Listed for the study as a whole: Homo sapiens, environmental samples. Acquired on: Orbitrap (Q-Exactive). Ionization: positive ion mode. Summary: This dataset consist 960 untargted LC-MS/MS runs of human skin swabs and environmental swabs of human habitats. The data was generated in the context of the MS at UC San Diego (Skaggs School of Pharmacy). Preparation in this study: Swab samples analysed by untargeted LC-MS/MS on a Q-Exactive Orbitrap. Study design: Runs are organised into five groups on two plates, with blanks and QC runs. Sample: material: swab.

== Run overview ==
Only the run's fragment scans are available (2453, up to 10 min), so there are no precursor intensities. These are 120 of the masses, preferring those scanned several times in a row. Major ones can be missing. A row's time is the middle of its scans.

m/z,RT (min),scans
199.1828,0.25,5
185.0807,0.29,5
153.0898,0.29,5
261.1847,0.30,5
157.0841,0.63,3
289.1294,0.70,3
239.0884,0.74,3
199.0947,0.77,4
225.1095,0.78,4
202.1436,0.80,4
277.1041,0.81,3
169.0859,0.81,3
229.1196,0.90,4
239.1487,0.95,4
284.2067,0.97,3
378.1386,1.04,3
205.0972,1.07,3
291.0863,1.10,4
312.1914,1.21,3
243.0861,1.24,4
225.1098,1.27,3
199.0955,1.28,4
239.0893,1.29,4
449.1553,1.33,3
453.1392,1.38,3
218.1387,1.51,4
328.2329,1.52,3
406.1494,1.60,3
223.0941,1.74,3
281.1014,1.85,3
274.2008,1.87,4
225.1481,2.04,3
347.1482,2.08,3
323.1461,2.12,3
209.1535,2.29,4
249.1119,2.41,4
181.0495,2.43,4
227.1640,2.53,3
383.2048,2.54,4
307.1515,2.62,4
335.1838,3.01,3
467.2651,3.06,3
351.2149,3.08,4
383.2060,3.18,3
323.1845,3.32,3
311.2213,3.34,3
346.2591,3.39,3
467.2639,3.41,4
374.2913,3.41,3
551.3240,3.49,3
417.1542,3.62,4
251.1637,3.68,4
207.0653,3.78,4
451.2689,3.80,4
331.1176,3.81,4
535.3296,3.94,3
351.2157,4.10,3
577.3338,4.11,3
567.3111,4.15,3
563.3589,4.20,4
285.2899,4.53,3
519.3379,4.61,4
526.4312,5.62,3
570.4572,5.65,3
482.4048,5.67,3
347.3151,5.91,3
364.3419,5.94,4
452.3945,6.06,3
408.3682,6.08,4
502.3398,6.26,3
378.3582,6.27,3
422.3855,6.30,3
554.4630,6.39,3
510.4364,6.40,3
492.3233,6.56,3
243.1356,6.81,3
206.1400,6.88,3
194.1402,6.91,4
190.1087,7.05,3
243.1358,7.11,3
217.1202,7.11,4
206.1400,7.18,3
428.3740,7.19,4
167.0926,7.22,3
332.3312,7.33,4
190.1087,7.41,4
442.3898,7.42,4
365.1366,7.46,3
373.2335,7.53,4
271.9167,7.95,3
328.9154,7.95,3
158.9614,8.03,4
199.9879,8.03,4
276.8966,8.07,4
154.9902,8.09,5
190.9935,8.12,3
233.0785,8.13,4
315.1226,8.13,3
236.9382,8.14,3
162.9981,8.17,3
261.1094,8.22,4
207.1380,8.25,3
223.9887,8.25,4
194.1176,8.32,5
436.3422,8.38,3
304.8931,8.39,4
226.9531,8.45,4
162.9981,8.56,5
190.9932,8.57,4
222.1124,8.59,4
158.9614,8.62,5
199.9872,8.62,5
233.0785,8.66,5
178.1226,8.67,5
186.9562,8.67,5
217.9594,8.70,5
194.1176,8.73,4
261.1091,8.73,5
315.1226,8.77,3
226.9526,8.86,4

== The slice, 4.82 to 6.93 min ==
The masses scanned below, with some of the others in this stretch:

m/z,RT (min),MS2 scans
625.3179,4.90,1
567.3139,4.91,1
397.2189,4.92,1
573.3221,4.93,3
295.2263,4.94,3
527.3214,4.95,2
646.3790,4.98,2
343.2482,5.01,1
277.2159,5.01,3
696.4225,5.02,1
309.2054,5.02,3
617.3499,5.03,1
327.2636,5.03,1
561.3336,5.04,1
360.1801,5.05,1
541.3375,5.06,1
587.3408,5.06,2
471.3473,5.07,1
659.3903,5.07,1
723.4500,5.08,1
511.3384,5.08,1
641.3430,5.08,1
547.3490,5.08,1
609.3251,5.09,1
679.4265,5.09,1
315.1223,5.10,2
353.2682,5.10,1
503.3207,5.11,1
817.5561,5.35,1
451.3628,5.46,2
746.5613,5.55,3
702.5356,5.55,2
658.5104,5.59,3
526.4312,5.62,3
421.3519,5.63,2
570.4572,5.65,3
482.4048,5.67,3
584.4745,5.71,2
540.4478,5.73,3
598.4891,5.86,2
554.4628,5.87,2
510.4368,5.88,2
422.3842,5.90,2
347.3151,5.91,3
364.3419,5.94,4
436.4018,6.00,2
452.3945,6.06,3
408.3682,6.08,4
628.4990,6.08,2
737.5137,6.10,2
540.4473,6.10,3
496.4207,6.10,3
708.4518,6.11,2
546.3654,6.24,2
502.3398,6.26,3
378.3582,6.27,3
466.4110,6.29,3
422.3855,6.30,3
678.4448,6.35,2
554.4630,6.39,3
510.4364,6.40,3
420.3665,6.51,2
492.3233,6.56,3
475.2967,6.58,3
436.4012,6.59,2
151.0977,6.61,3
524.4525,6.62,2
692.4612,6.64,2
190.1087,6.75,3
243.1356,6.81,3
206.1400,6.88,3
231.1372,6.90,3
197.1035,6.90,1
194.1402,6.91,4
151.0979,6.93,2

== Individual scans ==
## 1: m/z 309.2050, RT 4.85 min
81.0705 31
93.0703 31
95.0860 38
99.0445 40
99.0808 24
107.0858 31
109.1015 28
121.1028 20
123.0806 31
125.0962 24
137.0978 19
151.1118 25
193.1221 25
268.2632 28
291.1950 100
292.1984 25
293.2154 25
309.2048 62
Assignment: A weak lead: FA 18:4;O2, C18H28O4, [M+H]+.

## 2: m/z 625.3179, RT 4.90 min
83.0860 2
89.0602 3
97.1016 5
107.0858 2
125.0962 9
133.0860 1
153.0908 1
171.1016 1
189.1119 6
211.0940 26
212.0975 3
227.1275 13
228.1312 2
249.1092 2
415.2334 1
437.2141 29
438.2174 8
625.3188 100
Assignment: Tentative composition C30H50NaO12+.

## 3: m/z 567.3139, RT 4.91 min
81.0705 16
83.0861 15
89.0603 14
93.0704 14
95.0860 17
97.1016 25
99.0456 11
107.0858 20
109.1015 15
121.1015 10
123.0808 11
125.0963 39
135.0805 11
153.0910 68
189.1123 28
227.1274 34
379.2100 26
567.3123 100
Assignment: Ion C28H48NaO10+, likely [M+Na]+ of C28H48O10; structure open. This ion alone may not settle the call.

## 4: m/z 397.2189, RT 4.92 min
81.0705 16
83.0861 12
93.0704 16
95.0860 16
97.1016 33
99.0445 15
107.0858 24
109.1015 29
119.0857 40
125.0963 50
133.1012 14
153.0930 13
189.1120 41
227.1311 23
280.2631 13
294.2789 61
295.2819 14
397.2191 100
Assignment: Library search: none. No formula scored well. Small ions: 119.0857 C9H11+, 109.1015 C8H13+, 107.0858 C8H11+, 97.1016 C7H13+, 95.0860 C7H11+.

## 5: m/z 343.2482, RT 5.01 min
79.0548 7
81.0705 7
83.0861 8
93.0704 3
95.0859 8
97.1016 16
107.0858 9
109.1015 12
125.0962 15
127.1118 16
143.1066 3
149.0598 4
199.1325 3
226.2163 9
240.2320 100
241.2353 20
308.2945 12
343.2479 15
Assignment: The ion is C19H35O5+. A better scan would help confirm this. Much of the strong signal is not assigned to this ion.

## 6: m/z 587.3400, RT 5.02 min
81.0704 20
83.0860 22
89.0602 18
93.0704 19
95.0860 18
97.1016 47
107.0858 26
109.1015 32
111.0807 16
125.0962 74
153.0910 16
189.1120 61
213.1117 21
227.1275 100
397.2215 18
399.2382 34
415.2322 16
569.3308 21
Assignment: Tentative composition C30H51O11+.

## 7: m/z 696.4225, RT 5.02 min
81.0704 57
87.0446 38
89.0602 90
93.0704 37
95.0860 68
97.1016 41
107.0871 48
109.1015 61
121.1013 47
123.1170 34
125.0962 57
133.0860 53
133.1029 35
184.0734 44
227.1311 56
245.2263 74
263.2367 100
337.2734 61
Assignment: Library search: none. No formula scored well. Small ions: 133.0860 C6H13O3+, 109.1015 C8H13+, 95.0860 C7H11+, 89.0602 C4H9O2+, 81.0704 C6H9+.

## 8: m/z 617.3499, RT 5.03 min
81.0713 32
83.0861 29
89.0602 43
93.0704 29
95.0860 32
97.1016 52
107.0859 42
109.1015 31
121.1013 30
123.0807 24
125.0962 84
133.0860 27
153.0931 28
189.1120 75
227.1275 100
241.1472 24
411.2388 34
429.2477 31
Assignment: Tentative composition C31H53O12+.

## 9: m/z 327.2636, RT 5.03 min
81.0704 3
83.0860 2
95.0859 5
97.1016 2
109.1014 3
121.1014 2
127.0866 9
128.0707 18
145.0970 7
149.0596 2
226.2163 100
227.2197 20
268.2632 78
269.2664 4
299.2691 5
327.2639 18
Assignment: Ion C18H35N2O3+, likely [M+H]+ of C18H34N2O3; structure open.

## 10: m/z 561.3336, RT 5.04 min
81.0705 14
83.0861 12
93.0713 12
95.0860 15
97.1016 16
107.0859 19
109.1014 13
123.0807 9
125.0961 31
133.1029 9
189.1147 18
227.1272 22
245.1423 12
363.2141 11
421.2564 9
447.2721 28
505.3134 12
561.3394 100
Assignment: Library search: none. No formula scored well. Small ions: 109.1014 C8H13+, 107.0859 C8H11+, 97.1016 C7H13+, 95.0860 C7H11+, 81.0705 C6H9+.

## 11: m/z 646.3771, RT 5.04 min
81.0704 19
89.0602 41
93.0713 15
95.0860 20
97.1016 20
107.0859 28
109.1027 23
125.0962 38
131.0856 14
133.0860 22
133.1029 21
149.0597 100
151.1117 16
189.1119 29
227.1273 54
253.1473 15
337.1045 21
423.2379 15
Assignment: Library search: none. No formula scored well. Small ions: 133.0860 C6H13O3+, 107.0859 C8H11+, 97.1016 C7H13+, 95.0860 C7H11+, 89.0602 C4H9O2+.

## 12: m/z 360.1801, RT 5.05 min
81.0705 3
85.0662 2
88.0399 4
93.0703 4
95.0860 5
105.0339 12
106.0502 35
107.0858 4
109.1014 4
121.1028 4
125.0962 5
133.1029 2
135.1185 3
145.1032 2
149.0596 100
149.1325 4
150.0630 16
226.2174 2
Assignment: Tentative composition C20H26NO5+. A better scan would help confirm this.

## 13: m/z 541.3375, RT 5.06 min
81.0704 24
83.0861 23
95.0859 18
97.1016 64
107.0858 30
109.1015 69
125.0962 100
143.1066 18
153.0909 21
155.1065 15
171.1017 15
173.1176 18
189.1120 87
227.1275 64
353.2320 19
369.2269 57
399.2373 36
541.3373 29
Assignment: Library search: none. Formula candidates: C29H49O9+ 0.75. Small ions: 109.1015 C8H13+, 107.0858 C8H11+, 97.1016 C7H13+, 83.0861 C6H11+, 81.0704 C6H9+.

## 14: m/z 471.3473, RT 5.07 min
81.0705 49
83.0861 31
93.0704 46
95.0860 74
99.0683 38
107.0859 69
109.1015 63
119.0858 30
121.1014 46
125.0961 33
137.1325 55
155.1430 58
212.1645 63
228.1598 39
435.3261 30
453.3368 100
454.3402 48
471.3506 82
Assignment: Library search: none. No formula scored well. Losses from the precursor: H2O to 453.3368, 2 H2O to 435.3261. Small ions: 155.1430 C10H19O+, 137.1325 C10H17+, 109.1015 C8H13+, 107.0859 C8H11+, 95.0860 C7H11+.

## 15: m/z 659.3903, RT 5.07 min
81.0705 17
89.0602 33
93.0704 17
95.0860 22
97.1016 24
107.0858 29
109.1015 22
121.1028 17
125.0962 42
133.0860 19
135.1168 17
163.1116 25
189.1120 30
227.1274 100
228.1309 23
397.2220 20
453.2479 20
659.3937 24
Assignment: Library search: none. No formula scored well. Small ions: 163.1116 C11H15O+, 107.0858 C8H11+, 97.1016 C7H13+, 95.0860 C7H11+, 89.0602 C4H9O2+.

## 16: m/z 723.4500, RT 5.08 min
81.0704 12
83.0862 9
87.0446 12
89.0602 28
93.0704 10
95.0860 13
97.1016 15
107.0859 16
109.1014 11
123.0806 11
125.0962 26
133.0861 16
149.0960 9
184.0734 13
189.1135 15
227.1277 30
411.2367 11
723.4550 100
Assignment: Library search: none. No formula scored well. Small ions: 133.0861 C6H13O3+, 107.0859 C8H11+, 97.1016 C7H13+, 95.0860 C7H11+, 89.0602 C4H9O2+.

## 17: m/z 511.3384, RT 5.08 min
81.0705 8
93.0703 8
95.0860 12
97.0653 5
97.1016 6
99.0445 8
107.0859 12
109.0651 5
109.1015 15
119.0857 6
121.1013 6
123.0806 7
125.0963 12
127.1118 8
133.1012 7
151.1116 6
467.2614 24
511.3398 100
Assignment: Tentative composition C30H48NaO5+.

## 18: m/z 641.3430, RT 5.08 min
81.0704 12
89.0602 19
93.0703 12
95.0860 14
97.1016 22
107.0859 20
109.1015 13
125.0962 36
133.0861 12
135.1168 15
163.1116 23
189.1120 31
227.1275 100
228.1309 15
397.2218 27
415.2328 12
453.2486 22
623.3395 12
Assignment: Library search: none. Formula candidates: C35H49N2O9+ 0.24. Small ions: 163.1116 C11H15O+, 135.1168 C10H15+, 107.0859 C8H11+, 97.1016 C7H13+, 89.0602 C4H9O2+.

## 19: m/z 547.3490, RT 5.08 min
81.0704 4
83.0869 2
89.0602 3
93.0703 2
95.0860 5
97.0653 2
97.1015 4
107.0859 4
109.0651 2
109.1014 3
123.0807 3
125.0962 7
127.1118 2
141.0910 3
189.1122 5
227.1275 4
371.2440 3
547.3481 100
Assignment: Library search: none. Formula candidates: C29H47N4O6+ 0.17; C28H51O10+ 0.15; C27H52N2O7P+ 0.11. Small ions: 109.1014 C8H13+, 107.0859 C8H11+, 97.1015 C7H13+, 95.0860 C7H11+, 81.0704 C6H9+.

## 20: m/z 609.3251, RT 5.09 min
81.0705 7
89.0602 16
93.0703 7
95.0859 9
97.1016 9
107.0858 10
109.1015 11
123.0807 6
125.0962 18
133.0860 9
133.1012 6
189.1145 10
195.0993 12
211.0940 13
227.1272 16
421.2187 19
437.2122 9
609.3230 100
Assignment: Tentative composition C30H50NaO11+.

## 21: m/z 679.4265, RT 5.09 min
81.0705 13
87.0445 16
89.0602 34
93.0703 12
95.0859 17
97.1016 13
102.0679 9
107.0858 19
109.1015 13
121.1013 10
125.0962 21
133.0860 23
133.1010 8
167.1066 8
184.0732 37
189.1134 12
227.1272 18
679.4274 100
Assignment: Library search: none. No formula scored well. Small ions: 133.0860 C6H13O3+, 107.0858 C8H11+, 95.0859 C7H11+, 89.0602 C4H9O2+, 87.0445 C4H7O2+.

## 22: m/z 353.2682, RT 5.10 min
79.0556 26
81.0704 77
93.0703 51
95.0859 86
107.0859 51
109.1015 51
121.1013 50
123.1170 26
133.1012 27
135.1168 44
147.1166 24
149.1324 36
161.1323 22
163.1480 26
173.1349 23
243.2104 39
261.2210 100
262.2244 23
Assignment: A weak lead: MG 18:3, C21H36O4, [M+H]+.

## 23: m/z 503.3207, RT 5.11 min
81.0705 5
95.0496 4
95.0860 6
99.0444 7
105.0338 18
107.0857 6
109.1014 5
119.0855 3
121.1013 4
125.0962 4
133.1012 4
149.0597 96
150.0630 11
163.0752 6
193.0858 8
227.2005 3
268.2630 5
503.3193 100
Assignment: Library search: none. No formula scored well. Small ions: 109.1014 C8H13+, 107.0857 C8H11+, 99.0444 C5H7O2+, 95.0860 C7H11+, 81.0705 C6H9+.

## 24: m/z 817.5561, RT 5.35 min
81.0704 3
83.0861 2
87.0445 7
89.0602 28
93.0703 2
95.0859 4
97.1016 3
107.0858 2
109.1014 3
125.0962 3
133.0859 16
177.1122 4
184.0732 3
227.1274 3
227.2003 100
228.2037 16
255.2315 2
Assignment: [M+H]+ of C40H80O16; a weak lead is CCCCCCCCCCCC(=O)OCCOCCOCCOCCOCCOCCOCCOCCOCCOCCOCCOCCOCCOCCO or something close to it.

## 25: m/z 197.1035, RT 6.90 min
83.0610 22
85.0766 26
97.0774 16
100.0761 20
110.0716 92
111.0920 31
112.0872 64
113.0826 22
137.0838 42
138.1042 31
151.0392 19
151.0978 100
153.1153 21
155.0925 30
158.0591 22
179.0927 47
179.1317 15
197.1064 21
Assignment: Ion C8H13N4O2+, likely [M+H]+ of C8H12N4O2; structure open.
Candidates for C8H12N4O2 [M+H]+, with the chance of each:
  2-acetamido-3-(1H-imidazol-5-yl)propanamide, CC(=O)NC(Cc1cnc[nH]1)C(N)=O 0.09
  N-acetyl-2-amino-3-(1H-imidazol-5-yl)propanamide, CC(=O)NC(=O)C(N)Cc1cnc[nH]1 0.06
  CC(=N)NC(Cc1cnc[nH]1)C(=O)O (in silico) 0.03
  not listed 0.82

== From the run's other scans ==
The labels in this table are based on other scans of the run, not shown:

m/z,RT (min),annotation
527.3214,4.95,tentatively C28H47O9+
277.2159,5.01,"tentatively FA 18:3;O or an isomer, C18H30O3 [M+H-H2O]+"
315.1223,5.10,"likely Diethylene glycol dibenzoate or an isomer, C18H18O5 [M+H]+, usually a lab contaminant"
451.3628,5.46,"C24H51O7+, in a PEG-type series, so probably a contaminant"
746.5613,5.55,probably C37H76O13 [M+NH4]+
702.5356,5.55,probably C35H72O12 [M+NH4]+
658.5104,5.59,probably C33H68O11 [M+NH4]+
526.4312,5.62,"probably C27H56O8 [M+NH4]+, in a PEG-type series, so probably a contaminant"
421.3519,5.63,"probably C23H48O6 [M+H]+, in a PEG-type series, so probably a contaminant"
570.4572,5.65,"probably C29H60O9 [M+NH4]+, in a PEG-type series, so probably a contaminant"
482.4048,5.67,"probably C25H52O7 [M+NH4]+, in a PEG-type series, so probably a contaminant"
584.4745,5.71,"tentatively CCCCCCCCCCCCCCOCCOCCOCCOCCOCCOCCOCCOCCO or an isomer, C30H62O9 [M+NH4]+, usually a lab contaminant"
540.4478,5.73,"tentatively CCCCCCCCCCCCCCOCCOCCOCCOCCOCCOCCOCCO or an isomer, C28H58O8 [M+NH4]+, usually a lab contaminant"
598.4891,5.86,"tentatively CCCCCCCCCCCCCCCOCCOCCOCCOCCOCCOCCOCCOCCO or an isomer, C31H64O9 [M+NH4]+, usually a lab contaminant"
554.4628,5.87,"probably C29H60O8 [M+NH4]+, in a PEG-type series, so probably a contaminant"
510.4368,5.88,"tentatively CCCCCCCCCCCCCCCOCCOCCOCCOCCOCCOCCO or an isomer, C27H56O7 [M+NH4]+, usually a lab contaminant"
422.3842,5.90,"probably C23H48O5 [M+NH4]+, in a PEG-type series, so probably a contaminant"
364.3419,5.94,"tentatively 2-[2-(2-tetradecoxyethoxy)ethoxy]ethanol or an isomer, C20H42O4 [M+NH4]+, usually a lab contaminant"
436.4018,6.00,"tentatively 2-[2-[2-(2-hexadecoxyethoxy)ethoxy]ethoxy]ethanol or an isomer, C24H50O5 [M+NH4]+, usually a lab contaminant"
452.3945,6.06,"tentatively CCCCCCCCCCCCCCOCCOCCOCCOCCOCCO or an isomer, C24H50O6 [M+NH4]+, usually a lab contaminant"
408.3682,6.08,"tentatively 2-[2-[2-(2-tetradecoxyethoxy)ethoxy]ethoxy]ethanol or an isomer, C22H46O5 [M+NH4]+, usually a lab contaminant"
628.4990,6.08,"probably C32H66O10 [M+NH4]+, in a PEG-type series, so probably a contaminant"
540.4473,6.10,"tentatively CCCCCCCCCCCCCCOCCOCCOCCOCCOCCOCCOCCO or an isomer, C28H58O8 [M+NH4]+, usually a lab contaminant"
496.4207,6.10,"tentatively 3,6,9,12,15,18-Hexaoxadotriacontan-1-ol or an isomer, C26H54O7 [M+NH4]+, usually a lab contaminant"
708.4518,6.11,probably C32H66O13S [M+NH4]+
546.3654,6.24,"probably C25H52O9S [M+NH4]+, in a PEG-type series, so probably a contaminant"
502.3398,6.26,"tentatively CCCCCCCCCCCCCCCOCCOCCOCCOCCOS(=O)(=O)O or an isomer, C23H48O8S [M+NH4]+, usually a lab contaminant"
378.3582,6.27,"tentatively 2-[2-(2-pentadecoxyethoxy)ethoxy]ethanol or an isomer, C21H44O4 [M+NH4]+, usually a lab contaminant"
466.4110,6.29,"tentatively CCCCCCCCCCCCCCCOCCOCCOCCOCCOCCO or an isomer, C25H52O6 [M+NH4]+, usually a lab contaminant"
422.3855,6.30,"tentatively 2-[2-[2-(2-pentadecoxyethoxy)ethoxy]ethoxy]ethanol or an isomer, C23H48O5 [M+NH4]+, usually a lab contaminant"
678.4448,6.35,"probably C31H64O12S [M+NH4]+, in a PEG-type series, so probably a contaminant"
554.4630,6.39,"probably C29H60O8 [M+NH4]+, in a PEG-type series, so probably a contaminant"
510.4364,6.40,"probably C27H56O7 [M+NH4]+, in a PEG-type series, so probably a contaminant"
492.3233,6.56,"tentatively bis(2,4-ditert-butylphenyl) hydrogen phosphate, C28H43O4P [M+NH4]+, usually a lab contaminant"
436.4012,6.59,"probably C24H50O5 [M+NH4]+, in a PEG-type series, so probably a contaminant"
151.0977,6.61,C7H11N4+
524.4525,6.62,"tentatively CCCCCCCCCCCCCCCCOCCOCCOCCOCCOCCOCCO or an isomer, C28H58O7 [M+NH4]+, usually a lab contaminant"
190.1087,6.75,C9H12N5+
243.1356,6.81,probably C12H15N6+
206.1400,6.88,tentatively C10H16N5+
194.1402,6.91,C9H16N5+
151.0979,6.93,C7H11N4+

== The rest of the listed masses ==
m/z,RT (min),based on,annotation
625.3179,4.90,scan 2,tentatively C30H50NaO12+
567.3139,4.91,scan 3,probably C28H48O10 [M+Na]+
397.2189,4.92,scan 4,unassigned
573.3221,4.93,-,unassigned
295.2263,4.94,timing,probably [M+H]+ of the molecule that gives 277.2159 (tentatively FA 18:3;O or an isomer)
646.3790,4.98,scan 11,unassigned
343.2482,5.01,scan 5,probably C19H35O5+ (the spectrum may be mixed)
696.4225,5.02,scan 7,unassigned
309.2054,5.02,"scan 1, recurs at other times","tentatively FA 18:4;O2, C18H28O4 [M+H]+ (perhaps background, or a peak's tail)"
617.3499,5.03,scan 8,tentatively C31H53O12+
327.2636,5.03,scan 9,probably C18H34N2O3 [M+H]+
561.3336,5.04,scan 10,unassigned
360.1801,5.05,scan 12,tentatively C20H26NO5+
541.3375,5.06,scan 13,unassigned
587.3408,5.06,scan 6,tentatively C30H51O11+
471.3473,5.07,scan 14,unassigned
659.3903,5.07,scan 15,unassigned
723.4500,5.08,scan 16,unassigned
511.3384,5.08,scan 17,tentatively C30H48NaO5+
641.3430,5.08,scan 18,unassigned
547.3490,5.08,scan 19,unassigned
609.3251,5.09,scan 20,tentatively C30H50NaO11+
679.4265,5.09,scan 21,unassigned
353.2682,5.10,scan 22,"tentatively MG 18:3, C21H36O4 [M+H]+"
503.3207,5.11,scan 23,unassigned
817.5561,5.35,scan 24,"tentatively CCCCCCCCCCCC(=O)OCCOCCOCCOCCOCCOCCOCCOCCOCCOCCOCCOCCOCCOCCO or an isomer, C40H80O16 [M+H]+, usually a lab contaminant"
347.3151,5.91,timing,"probably [M+H]+ of the molecule that gives 364.3419 (tentatively 2-[2-(2-tetradecoxyethoxy)ethoxy]ethanol or an isomer), usually a lab contaminant"
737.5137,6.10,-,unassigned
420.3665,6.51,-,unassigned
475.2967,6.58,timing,"probably [M+H]+ of the molecule that gives 492.3233 (C28H43O4P), usually a lab contaminant"
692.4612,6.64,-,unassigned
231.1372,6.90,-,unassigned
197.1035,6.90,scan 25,probably C8H12N4O2 [M+H]+

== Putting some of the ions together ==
- At 5.01 min, 2 masses probably come from one molecule, tentatively FA 18:3;O or an isomer (C18H30O3): 277.2159 [M+H-H2O]+ and 295.2263 [M+H]+.
- At 5.94 min, 2 masses probably come from one molecule, tentatively 2-[2-(2-tetradecoxyethoxy)ethoxy]ethanol or an isomer (C20H42O4), usually a lab contaminant: 364.3419 [M+NH4]+ and 347.3151 [M+H]+.
- At 6.56 min, 2 masses probably come from one molecule, tentatively bis(2,4-ditert-butylphenyl) hydrogen phosphate (C28H43O4P), usually a lab contaminant: 492.3233 [M+NH4]+ and 475.2967 [M+H]+.